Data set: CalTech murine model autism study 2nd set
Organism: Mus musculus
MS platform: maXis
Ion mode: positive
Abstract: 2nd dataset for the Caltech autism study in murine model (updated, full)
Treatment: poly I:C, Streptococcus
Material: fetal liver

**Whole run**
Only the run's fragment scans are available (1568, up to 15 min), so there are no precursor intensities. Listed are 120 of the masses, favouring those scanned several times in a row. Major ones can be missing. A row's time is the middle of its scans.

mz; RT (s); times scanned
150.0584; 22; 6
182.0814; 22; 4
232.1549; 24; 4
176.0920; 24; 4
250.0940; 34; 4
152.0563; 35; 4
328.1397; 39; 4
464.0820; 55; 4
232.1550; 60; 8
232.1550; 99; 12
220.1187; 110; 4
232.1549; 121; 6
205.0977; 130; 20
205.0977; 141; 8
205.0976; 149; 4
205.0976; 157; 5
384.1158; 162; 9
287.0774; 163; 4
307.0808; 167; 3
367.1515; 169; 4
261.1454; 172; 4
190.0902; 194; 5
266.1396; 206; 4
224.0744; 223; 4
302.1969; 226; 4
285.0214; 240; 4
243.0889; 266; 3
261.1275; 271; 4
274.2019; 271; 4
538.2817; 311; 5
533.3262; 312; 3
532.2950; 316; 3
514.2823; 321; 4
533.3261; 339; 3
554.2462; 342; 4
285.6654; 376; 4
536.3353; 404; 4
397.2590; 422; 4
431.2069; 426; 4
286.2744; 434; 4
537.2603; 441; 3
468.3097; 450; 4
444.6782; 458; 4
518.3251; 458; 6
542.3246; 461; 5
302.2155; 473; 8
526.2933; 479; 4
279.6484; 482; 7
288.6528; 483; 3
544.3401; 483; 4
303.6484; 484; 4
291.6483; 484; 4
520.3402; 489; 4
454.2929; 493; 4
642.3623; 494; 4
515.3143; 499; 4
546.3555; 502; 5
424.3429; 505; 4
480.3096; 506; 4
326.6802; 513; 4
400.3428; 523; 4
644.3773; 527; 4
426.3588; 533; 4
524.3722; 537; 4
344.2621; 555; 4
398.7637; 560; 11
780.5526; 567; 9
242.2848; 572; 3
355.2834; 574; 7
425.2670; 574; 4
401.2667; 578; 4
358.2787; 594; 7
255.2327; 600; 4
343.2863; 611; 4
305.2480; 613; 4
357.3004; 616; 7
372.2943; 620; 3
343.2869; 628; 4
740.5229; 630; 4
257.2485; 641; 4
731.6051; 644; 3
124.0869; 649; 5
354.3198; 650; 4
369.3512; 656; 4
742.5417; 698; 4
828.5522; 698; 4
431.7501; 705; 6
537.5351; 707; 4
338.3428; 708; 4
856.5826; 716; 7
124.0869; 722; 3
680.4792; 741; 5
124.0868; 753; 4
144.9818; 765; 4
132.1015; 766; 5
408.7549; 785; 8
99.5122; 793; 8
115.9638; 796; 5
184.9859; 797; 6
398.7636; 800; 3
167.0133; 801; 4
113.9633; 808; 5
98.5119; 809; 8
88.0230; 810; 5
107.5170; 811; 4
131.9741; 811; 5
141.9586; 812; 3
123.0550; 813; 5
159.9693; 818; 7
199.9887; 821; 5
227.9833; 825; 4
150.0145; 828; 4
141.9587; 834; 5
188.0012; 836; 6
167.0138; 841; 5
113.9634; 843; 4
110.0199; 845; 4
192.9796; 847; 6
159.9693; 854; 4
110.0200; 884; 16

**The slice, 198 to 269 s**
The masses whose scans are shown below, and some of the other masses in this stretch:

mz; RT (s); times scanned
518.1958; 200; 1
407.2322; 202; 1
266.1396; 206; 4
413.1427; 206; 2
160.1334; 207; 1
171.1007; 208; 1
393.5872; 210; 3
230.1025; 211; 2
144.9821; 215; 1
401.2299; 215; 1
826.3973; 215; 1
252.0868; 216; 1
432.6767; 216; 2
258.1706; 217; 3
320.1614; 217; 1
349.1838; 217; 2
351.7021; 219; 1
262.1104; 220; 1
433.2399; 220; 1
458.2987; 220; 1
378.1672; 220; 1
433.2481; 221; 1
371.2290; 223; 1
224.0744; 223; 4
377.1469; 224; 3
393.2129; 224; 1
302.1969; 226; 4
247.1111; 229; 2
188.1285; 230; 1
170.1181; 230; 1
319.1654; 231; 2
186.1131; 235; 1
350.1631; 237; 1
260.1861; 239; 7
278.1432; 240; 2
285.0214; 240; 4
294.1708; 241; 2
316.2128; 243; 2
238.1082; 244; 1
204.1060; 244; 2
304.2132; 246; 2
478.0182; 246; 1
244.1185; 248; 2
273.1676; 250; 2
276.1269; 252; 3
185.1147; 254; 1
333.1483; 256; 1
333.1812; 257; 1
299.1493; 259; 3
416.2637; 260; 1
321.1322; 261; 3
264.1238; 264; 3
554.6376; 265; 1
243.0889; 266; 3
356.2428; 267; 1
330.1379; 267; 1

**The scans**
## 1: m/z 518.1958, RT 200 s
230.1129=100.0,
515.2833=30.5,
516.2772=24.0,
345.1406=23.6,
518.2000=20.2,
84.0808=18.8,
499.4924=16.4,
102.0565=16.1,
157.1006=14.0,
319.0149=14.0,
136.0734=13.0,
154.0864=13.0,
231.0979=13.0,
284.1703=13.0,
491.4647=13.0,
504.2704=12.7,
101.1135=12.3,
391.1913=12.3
Low-mass fragments fit 84.0808 C5H10N+.

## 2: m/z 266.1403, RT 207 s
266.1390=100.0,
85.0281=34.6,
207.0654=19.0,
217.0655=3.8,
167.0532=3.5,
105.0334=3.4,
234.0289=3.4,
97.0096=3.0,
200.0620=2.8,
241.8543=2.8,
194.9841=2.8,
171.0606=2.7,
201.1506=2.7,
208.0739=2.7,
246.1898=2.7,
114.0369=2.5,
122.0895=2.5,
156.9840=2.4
Composition C14H20NO4+; not identified further.
Peak assignments: 85.0281 C4H5O2+ | 105.0334 C7H5O+ | 207.0654 C11H11O4+ | 266.1390 precursor

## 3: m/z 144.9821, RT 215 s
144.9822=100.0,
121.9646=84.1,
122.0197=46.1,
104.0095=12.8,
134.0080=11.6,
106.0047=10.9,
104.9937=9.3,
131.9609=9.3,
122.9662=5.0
Tentative composition C5H2N2NaS+. This spectrum alone may not be enough to confirm it. Much of the strong signal is not assigned to this ion.

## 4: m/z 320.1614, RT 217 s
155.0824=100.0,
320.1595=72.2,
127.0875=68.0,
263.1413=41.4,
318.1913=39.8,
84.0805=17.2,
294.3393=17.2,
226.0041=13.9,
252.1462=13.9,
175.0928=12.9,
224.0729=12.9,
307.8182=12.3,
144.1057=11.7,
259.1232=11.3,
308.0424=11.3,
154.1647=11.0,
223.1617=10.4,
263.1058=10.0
Low-mass fragments fit 127.0875 C6H11N2O+, 84.0805 C5H10N+.

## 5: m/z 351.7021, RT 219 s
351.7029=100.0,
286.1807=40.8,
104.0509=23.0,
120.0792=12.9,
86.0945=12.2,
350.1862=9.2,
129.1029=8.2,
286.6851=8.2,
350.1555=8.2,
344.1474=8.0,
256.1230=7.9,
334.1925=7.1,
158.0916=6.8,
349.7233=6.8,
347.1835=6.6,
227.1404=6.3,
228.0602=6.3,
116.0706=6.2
Low-mass fragments fit 129.1029 C6H13N2O+, 116.0706 C5H10NO2+.

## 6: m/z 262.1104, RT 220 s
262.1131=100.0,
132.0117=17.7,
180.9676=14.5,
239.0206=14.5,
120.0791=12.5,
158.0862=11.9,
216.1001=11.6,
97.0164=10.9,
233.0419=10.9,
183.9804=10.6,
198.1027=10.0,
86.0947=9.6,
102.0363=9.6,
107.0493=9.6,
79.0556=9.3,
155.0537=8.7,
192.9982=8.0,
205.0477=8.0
Unknown.

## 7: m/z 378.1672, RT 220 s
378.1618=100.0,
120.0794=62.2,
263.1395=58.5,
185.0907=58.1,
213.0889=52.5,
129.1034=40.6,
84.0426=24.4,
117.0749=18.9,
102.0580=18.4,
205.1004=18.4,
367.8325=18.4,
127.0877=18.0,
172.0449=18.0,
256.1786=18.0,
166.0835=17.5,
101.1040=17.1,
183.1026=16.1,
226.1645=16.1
Low-mass fragments fit 129.1034 C6H13N2O+, 127.0877 C6H11N2O+.

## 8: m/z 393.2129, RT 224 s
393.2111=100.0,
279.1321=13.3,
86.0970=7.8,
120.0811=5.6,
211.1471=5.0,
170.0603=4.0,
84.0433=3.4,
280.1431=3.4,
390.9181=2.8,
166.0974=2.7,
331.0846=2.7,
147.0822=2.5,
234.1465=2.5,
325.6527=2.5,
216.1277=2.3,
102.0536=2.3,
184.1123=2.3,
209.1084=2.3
Low-mass fragments fit 120.0811 C8H10N+, 86.0970 C5H12N+.

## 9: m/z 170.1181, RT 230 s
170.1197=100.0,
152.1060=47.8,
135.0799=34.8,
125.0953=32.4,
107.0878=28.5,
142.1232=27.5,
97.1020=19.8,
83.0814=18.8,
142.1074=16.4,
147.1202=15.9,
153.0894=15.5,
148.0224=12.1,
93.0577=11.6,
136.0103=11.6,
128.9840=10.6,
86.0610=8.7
Precursor loses CO to 142.1232, H2O + NH3 to 135.0799. Ranked ion formulas (unconfirmed): C9H16NO2+ 0.91. The first would be C9H15NO2 as [M+H]+. If C9H16NO2+: assigned product ions: 152.1060 C9H14NO+, 142.1232 C8H16NO+, 135.0799 C9H11O+, 125.0953 C8H13O+, 97.1020 C7H13+, 86.0610 C4H8NO+.

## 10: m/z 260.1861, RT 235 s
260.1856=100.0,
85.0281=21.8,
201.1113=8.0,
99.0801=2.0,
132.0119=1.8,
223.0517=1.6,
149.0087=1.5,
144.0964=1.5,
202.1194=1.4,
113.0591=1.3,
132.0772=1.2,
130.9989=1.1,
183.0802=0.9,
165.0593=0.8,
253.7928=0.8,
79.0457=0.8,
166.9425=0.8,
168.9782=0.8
Composition C13H26NO4+; not identified further. Likely class: Fatty Acyls.
Peak assignments: 85.0281 C4H5O2+ | 99.0801 C6H11O+ | 113.0591 C6H9O2+ | 201.1113 C10H17O4+ | 260.1856 precursor

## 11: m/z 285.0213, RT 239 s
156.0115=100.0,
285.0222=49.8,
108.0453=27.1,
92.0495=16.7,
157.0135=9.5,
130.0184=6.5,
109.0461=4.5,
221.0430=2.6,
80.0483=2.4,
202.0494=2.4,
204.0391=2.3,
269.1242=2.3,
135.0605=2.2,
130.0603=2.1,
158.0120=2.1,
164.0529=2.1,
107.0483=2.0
[M+H]+ of C10H9ClN4O2S: Sulfachloropyridazine, Nc1ccc(S(=O)(=O)Nc2ccc(Cl)nn2)cc1, or an isomer much like it. Likely class: Benzene and substituted derivatives.
Peak assignments: 92.0495 C6H6N+ | 108.0453 C6H6NO+ | 156.0115 C6H6NO2S+ | 285.0222 precursor
Chance of each structure for C10H9ClN4O2S [M+H]+: 44% Sulfachloropyridazine, Nc1ccc(S(=O)(=O)Nc2ccc(Cl)nn2)cc1 | 4% Sulfaclozine, Nc1ccc(S(=O)(=O)Nc2cncc(Cl)n2)cc1 | 52% something else

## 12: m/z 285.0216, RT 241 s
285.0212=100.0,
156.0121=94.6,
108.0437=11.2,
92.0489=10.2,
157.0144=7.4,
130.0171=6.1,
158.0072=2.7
[M+H]+ of C10H9ClN4O2S: Sulfachloropyridazine, Nc1ccc(S(=O)(=O)Nc2ccc(Cl)nn2)cc1, or an isomer much like it. Likely class: Benzene and substituted derivatives.
Peak assignments: 92.0489 C6H6N+ | 108.0437 C6H6NO+ | 130.0171 C4H5ClN3+ | 156.0121 C6H6NO2S+ | 285.0212 precursor
Chance of each structure for C10H9ClN4O2S [M+H]+: 46% Sulfachloropyridazine, Nc1ccc(S(=O)(=O)Nc2ccc(Cl)nn2)cc1 | 4% Sulfaclozine, Nc1ccc(S(=O)(=O)Nc2cncc(Cl)n2)cc1 | 50% something else

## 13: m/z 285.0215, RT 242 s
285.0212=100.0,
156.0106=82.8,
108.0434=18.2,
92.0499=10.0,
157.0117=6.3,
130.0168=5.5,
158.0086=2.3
Sulfachloropyridazine, C10H9ClN4O2S, [M+H]+, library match (level 2). SMILES Nc1ccc(S(=O)(=O)Nc2ccc(Cl)nn2)cc1 The isomer Sulfaclozine (Nc1ccc(S(=O)(=O)Nc2cncc(Cl)n2)cc1) fits about as well.
Peak assignments: 92.0499 C6H6N+ | 130.0168 C4H5ClN3+ | 156.0106 C6H6NO2S+ | 285.0212 precursor

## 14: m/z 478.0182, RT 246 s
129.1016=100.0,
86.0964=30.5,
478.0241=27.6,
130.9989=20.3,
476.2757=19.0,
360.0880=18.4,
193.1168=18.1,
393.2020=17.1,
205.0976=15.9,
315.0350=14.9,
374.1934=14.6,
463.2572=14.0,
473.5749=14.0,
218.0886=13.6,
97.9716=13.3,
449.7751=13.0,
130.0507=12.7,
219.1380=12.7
Low-mass fragments fit 130.0507 C5H8NO3+, 86.0964 C5H12N+.

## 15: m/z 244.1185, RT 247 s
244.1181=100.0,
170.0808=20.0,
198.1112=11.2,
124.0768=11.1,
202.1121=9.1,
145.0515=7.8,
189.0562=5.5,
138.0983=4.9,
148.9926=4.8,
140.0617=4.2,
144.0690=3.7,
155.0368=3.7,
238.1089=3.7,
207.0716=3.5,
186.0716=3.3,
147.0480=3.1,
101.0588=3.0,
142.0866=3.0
Composition C11H18NO5+; not identified further.

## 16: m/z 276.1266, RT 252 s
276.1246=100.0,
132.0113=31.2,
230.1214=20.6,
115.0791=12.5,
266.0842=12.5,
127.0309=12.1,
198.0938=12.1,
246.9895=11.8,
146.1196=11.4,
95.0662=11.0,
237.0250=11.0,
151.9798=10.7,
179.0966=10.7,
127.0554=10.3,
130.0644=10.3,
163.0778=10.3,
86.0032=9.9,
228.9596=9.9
Tentative composition C12H22NO4S+. A better scan would help confirm this.

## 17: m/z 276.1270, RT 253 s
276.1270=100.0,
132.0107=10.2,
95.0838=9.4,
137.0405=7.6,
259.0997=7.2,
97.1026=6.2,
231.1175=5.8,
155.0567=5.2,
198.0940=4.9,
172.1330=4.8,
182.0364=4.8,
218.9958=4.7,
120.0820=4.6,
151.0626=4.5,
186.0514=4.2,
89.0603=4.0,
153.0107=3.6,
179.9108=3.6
Tentative composition C12H22NO4S+. A better scan would help confirm this.

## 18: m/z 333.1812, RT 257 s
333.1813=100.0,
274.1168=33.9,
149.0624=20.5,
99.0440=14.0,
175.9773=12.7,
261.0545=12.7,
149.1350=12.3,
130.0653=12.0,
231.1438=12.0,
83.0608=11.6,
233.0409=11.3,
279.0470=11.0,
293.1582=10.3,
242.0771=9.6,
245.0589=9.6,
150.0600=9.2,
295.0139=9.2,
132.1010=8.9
Tentative composition C18H25N2O4+. This spectrum alone may not be enough to confirm it.

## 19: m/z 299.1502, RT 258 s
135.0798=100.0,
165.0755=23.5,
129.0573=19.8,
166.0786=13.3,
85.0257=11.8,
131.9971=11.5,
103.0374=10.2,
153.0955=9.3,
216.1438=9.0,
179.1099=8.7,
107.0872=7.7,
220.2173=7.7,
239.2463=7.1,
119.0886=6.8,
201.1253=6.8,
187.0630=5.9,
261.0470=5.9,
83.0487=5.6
Likely formula C15H22O6 ([M+H]+, ion C15H23O6+). A better scan would help confirm this.
Peak assignments: 83.0487 C5H7O+ | 135.0798 C9H11O+ | 165.0755 C6H13O5+ | 166.0786 C13H10+•
Chance of each structure for C15H22O6 [M+H]+: 16% Cc1ccc(C2OCC(O)C(C(O)C(O)CO)O2)cc1C | 8% Cc1ccc(C2OC(CO)C(O)C(C(O)CO)O2)cc1C | 5% Cc1ccc(C2OCC(O)C(C(O)C(O)CO)O2)c(C)c1 | 71% something else

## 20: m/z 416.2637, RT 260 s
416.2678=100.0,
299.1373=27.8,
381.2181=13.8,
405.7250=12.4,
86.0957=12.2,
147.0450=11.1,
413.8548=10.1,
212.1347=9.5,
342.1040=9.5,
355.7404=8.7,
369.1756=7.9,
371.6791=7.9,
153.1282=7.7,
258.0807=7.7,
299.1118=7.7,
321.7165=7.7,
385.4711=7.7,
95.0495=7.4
Low-mass fragments fit 153.1282 C10H17O+, 86.0957 C5H12N+.

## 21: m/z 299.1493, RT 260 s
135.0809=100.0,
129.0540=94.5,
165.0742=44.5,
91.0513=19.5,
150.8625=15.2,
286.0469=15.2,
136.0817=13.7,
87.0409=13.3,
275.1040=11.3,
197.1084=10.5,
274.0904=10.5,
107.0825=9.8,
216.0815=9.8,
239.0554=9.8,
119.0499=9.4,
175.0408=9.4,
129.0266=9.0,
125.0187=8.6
Likely formula C15H22O6 ([M+H]+, ion C15H23O6+). A better scan would help confirm this.
Peak assignments: 119.0499 C8H7O+ | 129.0540 C6H9O3+ | 135.0809 C9H11O+
Chance of each structure for C15H22O6 [M+H]+: 16% Cc1ccc(C2OCC(O)C(C(O)C(O)CO)O2)cc1C | 8% Cc1ccc(C2OC(CO)C(O)C(C(O)CO)O2)cc1C | 5% Cc1ccc(C2OCC(O)C(C(O)C(O)CO)O2)c(C)c1 | 71% something else

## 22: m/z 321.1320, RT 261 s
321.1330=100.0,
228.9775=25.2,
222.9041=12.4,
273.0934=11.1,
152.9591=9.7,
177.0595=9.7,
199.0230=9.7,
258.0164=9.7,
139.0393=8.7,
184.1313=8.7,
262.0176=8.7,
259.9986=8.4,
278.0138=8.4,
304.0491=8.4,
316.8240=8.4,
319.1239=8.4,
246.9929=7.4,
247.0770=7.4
Elutes with scan 19, and the two masses fit one molecule, C15H22O6, as [M+H]+ there and [M+Na]+ here. That would make the ion C15H22NaO6+.

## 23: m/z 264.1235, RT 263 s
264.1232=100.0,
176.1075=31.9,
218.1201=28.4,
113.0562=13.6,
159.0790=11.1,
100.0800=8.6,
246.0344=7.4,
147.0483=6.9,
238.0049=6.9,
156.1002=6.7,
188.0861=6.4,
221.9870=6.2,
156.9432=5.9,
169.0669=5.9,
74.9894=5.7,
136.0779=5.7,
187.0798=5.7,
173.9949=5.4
Composition C14H18NO4+; not identified further.

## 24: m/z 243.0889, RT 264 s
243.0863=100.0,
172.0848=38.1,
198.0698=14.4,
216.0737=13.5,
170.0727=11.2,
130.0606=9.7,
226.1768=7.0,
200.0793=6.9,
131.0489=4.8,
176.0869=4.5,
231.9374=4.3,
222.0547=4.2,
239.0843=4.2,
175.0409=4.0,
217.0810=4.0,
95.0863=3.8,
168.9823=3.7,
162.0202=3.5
Tentatively lumichrome, Cc1cc2nc3[nH]c(=O)[nH]c(=O)c3nc2cc1C (C12H10N4O2, [M+H]+).

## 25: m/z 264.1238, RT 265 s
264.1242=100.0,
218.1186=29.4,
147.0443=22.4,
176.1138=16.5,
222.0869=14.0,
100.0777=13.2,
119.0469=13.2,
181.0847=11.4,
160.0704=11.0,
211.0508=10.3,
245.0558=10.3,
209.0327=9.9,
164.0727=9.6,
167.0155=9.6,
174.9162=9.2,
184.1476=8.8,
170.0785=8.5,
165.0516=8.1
Tentative composition C14H18NO4+.

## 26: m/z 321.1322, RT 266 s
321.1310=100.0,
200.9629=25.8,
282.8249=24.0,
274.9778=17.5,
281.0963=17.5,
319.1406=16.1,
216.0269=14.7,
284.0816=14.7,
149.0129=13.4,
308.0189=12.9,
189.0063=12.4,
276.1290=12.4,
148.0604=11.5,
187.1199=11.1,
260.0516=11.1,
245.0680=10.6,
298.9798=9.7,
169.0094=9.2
Comes out with scan 19, and together they fit one molecule, C15H22O6, as [M+H]+ there and [M+Na]+ here. The ion is then C15H22NaO6+.

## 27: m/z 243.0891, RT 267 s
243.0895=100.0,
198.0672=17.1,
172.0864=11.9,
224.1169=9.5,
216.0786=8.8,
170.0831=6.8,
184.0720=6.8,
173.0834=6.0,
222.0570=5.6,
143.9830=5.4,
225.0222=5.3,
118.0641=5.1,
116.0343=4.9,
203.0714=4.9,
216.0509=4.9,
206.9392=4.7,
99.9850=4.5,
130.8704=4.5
Precursor loses HCN to 216.0786, CH3NO to 198.0672.

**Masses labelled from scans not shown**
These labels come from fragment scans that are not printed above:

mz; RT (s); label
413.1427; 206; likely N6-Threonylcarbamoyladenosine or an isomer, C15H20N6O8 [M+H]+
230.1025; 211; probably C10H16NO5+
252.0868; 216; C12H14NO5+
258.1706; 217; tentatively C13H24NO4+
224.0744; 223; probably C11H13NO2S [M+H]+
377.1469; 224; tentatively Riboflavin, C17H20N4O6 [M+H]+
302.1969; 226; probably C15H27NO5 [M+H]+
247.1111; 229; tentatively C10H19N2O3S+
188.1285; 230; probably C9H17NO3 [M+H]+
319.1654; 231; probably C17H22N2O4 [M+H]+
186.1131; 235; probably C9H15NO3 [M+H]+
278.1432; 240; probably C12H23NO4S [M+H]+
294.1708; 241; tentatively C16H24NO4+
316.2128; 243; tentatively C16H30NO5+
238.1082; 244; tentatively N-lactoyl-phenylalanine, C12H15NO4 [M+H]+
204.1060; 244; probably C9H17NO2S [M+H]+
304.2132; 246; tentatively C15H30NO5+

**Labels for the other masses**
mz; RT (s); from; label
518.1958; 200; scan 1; no label
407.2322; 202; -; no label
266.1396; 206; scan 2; C14H20NO4+
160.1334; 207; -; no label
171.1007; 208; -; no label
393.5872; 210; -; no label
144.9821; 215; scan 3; tentatively C5H2N2NaS+ (the spectrum may be mixed)
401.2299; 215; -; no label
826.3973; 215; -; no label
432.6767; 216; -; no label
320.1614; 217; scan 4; no label
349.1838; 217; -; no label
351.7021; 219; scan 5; no label
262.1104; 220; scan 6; no label
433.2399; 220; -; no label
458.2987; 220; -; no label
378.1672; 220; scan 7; no label
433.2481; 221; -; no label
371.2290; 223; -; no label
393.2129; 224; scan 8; no label
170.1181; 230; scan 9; no label
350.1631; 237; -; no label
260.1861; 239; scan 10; C13H26NO4+
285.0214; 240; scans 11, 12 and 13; Sulfachloropyridazine or an isomer, C10H9ClN4O2S [M+H]+, often an added standard
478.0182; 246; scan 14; no label
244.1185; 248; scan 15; probably C11H18NO5+
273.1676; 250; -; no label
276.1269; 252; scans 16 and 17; tentatively C12H22NO4S+
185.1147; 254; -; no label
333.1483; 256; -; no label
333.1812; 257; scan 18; tentatively C18H25N2O4+
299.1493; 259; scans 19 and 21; probably C15H22O6 [M+H]+
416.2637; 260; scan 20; no label
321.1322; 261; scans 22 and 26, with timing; probably [M+Na]+ of the molecule that gives 299.1493 (C15H22O6)
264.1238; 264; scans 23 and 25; probably C14H18NO4+
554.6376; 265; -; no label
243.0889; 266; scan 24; tentatively lumichrome, C12H10N4O2 [M+H]+
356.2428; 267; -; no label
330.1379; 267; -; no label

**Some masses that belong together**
- At 259 s, 2 masses probably come from one molecule, C15H22O6: 299.1493 [M+H]+ and 321.1322 [M+Na]+.